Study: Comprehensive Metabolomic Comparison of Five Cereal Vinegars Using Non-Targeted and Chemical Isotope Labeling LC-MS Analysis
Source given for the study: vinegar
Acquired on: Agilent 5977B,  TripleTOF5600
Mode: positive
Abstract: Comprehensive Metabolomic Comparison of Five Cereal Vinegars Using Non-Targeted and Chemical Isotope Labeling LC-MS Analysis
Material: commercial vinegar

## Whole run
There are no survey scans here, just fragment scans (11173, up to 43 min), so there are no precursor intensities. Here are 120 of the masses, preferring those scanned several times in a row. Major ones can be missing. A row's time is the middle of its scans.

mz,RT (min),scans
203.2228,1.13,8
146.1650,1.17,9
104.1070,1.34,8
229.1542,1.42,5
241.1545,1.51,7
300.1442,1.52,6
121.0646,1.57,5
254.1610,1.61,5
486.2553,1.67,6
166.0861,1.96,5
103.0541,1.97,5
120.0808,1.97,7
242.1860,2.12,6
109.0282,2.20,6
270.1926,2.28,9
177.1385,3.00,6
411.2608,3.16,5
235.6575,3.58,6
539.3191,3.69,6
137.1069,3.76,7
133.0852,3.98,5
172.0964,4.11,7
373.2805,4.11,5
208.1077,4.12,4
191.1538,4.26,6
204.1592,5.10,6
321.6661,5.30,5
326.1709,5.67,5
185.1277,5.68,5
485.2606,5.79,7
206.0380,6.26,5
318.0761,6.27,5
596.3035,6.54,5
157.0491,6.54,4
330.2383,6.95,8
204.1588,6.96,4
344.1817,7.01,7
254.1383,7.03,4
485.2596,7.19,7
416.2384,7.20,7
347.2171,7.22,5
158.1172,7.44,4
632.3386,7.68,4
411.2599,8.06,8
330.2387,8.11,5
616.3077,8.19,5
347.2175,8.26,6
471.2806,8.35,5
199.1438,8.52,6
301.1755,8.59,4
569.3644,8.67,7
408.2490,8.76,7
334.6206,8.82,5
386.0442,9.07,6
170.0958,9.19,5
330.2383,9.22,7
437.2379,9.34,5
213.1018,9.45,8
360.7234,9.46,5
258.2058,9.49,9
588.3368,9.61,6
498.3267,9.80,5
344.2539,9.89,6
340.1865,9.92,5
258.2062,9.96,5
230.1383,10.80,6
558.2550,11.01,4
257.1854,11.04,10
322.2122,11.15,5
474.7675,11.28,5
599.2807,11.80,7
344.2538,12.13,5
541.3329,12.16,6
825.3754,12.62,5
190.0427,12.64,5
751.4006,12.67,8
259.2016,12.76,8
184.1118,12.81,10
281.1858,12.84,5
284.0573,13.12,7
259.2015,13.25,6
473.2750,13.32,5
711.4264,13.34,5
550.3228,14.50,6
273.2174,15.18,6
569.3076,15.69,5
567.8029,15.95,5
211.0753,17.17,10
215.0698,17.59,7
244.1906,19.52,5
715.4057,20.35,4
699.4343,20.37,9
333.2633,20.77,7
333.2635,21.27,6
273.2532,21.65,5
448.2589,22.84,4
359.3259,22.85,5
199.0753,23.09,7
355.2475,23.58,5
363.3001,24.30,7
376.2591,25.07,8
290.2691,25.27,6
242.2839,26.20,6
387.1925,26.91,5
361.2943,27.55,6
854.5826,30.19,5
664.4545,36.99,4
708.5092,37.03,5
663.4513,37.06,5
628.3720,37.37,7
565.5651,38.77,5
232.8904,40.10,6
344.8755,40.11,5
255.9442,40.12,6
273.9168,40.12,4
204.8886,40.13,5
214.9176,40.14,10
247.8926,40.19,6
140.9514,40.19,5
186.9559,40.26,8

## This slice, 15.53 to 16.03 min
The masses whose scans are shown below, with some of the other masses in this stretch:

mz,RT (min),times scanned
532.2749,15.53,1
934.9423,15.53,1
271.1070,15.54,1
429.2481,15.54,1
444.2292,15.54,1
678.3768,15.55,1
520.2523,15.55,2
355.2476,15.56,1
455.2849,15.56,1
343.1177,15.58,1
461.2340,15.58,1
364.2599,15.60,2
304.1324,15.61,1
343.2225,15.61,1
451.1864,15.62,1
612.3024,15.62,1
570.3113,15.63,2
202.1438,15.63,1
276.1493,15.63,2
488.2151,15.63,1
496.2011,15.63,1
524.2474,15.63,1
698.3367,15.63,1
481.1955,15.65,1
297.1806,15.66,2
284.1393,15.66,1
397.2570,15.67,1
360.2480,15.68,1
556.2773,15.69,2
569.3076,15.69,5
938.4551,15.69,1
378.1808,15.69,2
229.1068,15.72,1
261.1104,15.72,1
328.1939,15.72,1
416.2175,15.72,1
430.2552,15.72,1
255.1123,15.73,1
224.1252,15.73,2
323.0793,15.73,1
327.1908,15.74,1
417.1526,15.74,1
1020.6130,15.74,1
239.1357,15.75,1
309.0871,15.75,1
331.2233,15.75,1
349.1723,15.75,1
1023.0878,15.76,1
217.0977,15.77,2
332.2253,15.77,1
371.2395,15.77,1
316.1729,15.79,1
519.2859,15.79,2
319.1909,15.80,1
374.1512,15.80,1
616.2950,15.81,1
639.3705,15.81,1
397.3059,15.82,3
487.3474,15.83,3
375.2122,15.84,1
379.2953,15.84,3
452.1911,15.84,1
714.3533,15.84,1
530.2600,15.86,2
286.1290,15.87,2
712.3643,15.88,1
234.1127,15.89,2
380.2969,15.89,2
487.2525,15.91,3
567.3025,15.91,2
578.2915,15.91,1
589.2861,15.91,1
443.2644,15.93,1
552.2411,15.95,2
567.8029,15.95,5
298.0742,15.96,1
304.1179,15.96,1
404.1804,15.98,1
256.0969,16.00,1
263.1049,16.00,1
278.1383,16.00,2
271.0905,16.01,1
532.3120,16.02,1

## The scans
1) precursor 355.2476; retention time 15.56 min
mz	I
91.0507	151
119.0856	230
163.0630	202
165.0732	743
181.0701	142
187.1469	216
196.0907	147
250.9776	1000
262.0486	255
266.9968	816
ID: Low-mass fragments fit 119.0856 C9H11+.

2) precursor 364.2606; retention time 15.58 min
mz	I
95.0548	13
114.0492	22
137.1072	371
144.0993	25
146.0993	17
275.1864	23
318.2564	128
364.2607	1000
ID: Candidate ion formulas, none certain: C20H34N3O3+ 0.28. Mass differences fit CH2O2 to 318.2564. Low-mass fragments fit 137.1072 C8H13N2+.

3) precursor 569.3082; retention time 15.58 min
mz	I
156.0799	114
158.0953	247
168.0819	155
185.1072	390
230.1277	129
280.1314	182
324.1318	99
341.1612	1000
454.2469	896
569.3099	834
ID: Assigned product ions: 454.2469 C24H32N5O4+, 341.1612 C18H21N4O3+, 185.1072 C12H13N2+, 168.0819 C12H10N+. Ion C29H41N6O6+, likely [M+H]+ of C29H40N6O6; structure open.

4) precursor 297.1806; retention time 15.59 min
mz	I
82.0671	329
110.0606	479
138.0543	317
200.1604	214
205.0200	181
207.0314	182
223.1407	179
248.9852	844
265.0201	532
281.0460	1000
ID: Likely siloxane background ion.

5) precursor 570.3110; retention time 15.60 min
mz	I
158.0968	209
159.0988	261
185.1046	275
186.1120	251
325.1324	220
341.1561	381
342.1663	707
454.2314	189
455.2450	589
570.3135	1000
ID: Ion C29H41N6O6+, likely [M+H]+ of C29H40N6O6; structure open. The selected precursor is its M+1 isotope peak.

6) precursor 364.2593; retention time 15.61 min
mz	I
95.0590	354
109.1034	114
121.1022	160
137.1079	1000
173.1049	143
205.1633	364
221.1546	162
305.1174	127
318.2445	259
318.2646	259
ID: Low-mass fragments fit 137.1079 C8H13N2+, 121.1022 C9H13+.

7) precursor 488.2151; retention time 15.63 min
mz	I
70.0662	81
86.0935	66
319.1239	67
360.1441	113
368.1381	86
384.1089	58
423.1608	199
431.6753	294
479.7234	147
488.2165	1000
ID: Low-mass fragments fit 70.0662 C4H8N+.

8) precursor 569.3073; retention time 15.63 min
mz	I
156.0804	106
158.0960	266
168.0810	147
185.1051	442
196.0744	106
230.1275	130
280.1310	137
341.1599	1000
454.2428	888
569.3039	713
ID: Low-mass fragments fit 156.0804 C11H10N+.

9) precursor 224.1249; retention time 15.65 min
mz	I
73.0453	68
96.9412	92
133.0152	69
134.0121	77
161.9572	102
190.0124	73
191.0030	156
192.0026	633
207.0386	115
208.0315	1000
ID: The ion is C10H19NNaO3+. Another ion of the same compound would help confirm this. Some main peaks are unassigned, so the spectrum may be mixed.

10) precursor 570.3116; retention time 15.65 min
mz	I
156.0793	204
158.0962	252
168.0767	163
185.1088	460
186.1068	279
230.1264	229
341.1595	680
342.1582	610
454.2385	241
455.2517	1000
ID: Ion C29H41N6O6+, likely [M+H]+ of C29H40N6O6; structure open. The selected precursor is its M+1 isotope peak.

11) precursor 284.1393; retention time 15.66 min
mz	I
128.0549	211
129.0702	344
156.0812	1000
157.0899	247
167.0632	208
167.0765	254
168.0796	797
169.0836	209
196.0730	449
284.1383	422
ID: Low-mass fragments fit 156.0812 C11H10N+, 129.0702 C10H9+.

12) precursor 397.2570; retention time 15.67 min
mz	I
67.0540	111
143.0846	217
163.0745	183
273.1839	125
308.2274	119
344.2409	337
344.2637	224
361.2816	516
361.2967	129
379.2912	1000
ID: Mass differences fit HCl to 361.2816. Low-mass fragments fit 67.0540 C5H7+.

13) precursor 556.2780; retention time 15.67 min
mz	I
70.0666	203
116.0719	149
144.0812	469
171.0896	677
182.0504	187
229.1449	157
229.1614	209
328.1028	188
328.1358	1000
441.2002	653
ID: Low-mass fragments fit 144.0812 C10H10N+, 116.0719 C5H10NO2+.

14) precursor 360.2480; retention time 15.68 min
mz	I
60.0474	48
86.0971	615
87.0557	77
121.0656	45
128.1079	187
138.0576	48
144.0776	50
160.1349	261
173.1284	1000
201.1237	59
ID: Assigned ions: 201.1237 C9H17N2O3+, 173.1284 C8H17N2O2+, 144.0776 C5H10N3O2+, 128.1079 C7H14NO+, 87.0557 C3H7N2O+, 86.0971 C5H12N+. Ion C17H34N3O5+, likely [M+H]+ of C17H33N3O5; structure open.

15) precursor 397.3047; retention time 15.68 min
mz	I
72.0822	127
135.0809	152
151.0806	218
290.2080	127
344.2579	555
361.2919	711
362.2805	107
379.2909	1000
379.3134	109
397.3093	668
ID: Best ion formula, uncertain: C22H41N2O4+. This spectrum alone may not be enough to confirm it.

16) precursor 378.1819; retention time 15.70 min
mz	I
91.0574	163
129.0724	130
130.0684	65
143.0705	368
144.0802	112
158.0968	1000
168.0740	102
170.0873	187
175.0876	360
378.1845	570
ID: Best ion formula, uncertain: C22H24N3O3+.

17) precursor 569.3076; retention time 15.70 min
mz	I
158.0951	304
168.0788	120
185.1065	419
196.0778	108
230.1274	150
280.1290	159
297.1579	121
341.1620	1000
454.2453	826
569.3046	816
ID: Ion C29H41N6O6+, likely [M+H]+ of C29H40N6O6; structure open.

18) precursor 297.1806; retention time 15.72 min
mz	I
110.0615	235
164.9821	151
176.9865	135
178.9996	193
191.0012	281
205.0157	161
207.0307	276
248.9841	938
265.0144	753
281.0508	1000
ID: Likely siloxane background ion. May be an in-source fragment.

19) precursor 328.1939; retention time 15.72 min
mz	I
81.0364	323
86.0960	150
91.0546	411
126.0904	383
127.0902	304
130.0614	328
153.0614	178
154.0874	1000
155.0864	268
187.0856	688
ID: Low-mass fragments fit 155.0864 C12H11+, 154.0874 C8H12NO2+, 91.0546 C7H7+, 86.0960 C5H12N+.

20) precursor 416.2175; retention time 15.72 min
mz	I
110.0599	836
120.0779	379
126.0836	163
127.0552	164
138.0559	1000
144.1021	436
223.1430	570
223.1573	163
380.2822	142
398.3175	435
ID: Candidate ion formulas, none certain: C22H30N3O5+ 0.24; C20H35NO6P+ 0.12. Low-mass fragments fit 138.0559 C7H8NO2+, 127.0552 C10H7+.

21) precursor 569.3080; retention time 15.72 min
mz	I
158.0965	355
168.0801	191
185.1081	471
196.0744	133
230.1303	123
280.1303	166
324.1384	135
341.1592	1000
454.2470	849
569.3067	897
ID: Assigned ions: 454.2470 C24H32N5O4+, 280.1303 C13H18N3O4+, 185.1081 C12H13N2+, 168.0801 C12H10N+, 158.0965 C11H12N+. Ion C29H41N6O6+, likely [M+H]+ of C29H40N6O6; structure open.

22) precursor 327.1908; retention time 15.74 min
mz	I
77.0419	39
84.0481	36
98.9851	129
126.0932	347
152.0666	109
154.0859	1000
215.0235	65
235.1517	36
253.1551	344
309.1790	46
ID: Peaks explained: 309.1790 C16H25N2O4+, 253.1551 C13H21N2O3+, 154.0859 C8H12NO2+. Best ion formula, uncertain: C16H27N2O5+.

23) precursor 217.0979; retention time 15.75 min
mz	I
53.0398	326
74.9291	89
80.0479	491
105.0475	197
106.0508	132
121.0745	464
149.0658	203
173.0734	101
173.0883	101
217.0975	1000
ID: Low-mass fragments fit 53.0398 C4H5+.

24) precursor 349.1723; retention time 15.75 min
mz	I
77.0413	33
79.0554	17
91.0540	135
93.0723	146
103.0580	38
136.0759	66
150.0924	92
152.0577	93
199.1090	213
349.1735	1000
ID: Low-mass fragments fit 150.0924 C9H12NO+, 91.0540 C7H7+, 79.0554 C6H7+.

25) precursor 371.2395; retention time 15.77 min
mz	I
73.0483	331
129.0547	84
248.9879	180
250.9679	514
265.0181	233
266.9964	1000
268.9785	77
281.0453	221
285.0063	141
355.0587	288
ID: Likely siloxane background ion.

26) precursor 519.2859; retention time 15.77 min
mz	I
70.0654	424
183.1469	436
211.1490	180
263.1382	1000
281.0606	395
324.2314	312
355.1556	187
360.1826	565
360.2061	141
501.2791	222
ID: Mass differences fit H2O to 501.2791. Low-mass fragments fit 70.0654 C4H8N+.

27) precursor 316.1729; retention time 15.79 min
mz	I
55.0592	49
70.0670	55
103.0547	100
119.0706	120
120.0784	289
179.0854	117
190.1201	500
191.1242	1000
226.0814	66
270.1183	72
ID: Low-mass fragments fit 119.0706 C5H11O3+, 103.0547 C8H7+.

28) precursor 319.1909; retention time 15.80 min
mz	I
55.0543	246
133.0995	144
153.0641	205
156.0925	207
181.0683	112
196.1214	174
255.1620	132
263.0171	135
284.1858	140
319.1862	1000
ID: Low-mass fragments fit 55.0543 C4H7+.

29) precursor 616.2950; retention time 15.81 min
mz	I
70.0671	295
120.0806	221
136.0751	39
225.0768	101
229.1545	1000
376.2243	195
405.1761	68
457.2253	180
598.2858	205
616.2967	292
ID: Assigned product ions: 598.2858 C30H40N5O8+, 405.1761 C19H25N4O6+, 376.2243 C20H30N3O4+, 229.1545 C11H21N2O3+, 120.0806 C8H10N+. Ion C30H42N5O9+, likely [M+H]+ of C30H41N5O9; structure open.
Chance of each structure for C30H41N5O9 [M+H]+: CCC(C)C(NC(=O)C1CCCN1C(=O)C(Cc1ccccc1)NC(=O)C(CCC(=O)O)NC(=O)C1CCC(=O)N1)C(=O)O (in silico) (0.12) | CC(C)CC(NC(=O)C1CCCN1C(=O)C(Cc1ccccc1)NC(=O)C(CCC(=O)O)NC(=O)C1CCC(=O)N1)C(=O)O (in silico) (0.09) | something else (0.79)

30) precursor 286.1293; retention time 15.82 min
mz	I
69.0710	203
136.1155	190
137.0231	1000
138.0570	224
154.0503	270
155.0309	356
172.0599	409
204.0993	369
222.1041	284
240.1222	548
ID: Ion C13H20NO6+, likely [M+H]+ of C13H19NO6; structure open. Class: Carboxylic acids and derivatives.

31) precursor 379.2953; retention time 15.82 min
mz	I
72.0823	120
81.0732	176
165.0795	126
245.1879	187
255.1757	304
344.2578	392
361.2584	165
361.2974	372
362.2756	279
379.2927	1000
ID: Mass differences fit H2O + NH3 to 344.2578.

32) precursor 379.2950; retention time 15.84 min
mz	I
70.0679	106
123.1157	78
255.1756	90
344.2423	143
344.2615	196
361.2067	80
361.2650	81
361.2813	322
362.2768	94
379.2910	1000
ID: No annotation.

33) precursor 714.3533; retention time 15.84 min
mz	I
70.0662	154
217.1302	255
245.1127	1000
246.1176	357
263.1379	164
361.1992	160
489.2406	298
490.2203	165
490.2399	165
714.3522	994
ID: Low-mass fragments fit 70.0662 C4H8N+.

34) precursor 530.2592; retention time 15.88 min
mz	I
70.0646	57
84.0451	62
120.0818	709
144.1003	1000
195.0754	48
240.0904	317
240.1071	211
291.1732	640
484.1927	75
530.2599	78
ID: Low-mass fragments fit 120.0818 C8H10N+, 84.0451 C4H6NO+, 70.0646 C4H8N+.

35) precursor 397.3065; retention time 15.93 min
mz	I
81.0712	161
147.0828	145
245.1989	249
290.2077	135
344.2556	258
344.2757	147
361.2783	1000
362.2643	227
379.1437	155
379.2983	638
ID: Fragment formulas: 379.2983 C22H39N2O3+, 81.0712 C6H9+. Best ion formula, uncertain: C22H41N2O4+.

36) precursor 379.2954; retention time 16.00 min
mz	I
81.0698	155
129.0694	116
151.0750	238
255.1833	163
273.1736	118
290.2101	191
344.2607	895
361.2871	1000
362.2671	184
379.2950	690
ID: Assigned product ions: 361.2871 C22H37N2O2+, 344.2607 C22H34NO2+, 290.2101 C18H28NO2+, 151.0750 C9H11O2+. Ion C22H39N2O3+, likely [M+H]+ of C22H38N2O3; structure open.

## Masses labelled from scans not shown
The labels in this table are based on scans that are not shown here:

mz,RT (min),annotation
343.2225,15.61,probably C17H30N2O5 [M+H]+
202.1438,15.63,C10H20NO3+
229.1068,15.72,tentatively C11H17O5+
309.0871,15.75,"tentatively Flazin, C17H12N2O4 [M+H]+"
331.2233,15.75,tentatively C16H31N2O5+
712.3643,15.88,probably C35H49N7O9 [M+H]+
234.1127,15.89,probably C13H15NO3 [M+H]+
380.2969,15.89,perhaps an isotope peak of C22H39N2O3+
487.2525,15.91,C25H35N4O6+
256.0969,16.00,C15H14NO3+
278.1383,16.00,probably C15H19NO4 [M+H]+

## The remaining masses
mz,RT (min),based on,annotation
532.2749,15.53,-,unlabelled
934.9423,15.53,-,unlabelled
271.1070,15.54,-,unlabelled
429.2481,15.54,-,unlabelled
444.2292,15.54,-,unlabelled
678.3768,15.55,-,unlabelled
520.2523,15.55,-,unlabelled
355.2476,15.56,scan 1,unlabelled
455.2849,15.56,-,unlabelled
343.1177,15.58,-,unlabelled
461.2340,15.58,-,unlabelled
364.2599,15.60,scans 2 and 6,unlabelled
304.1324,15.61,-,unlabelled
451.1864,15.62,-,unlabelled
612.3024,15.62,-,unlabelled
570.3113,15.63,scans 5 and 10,perhaps an isotope peak of C29H41N6O6+
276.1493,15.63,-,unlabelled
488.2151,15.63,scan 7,unlabelled
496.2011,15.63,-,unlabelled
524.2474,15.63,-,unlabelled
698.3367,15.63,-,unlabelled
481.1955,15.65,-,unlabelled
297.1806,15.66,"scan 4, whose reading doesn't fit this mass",unlabelled
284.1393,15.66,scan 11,unlabelled
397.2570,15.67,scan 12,unlabelled
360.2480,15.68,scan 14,probably C17H33N3O5 [M+H]+
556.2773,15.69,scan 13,unlabelled
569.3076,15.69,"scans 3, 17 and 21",probably C29H40N6O6 [M+H]+
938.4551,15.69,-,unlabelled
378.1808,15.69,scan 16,tentatively C22H24N3O3+
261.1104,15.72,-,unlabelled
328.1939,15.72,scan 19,unlabelled
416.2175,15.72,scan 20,unlabelled
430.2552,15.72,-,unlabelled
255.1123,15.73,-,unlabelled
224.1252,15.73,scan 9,probably C10H19NNaO3+ (the spectrum may be mixed)
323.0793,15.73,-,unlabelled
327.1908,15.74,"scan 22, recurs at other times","tentatively C16H27N2O5+ (perhaps background, or a peak's tail)"
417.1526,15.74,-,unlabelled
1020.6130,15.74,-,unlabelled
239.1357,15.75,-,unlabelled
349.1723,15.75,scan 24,unlabelled
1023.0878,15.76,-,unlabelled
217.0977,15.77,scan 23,unlabelled
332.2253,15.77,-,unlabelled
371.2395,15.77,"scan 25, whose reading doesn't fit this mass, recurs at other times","unlabelled (perhaps background, or a peak's tail)"
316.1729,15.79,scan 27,unlabelled
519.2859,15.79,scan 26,unlabelled
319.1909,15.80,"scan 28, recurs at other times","unlabelled (perhaps background, or a peak's tail)"
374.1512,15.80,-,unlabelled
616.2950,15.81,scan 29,probably C30H41N5O9 [M+H]+
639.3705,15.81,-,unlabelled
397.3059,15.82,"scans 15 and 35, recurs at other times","tentatively C22H41N2O4+ (perhaps background, or a peak's tail)"
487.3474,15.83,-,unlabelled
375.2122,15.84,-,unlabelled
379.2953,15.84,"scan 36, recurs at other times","probably C22H38N2O3 [M+H]+ (perhaps background, or a peak's tail)"
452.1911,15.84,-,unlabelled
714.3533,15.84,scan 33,unlabelled
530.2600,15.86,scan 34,unlabelled
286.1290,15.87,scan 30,probably C13H19NO6 [M+H]+
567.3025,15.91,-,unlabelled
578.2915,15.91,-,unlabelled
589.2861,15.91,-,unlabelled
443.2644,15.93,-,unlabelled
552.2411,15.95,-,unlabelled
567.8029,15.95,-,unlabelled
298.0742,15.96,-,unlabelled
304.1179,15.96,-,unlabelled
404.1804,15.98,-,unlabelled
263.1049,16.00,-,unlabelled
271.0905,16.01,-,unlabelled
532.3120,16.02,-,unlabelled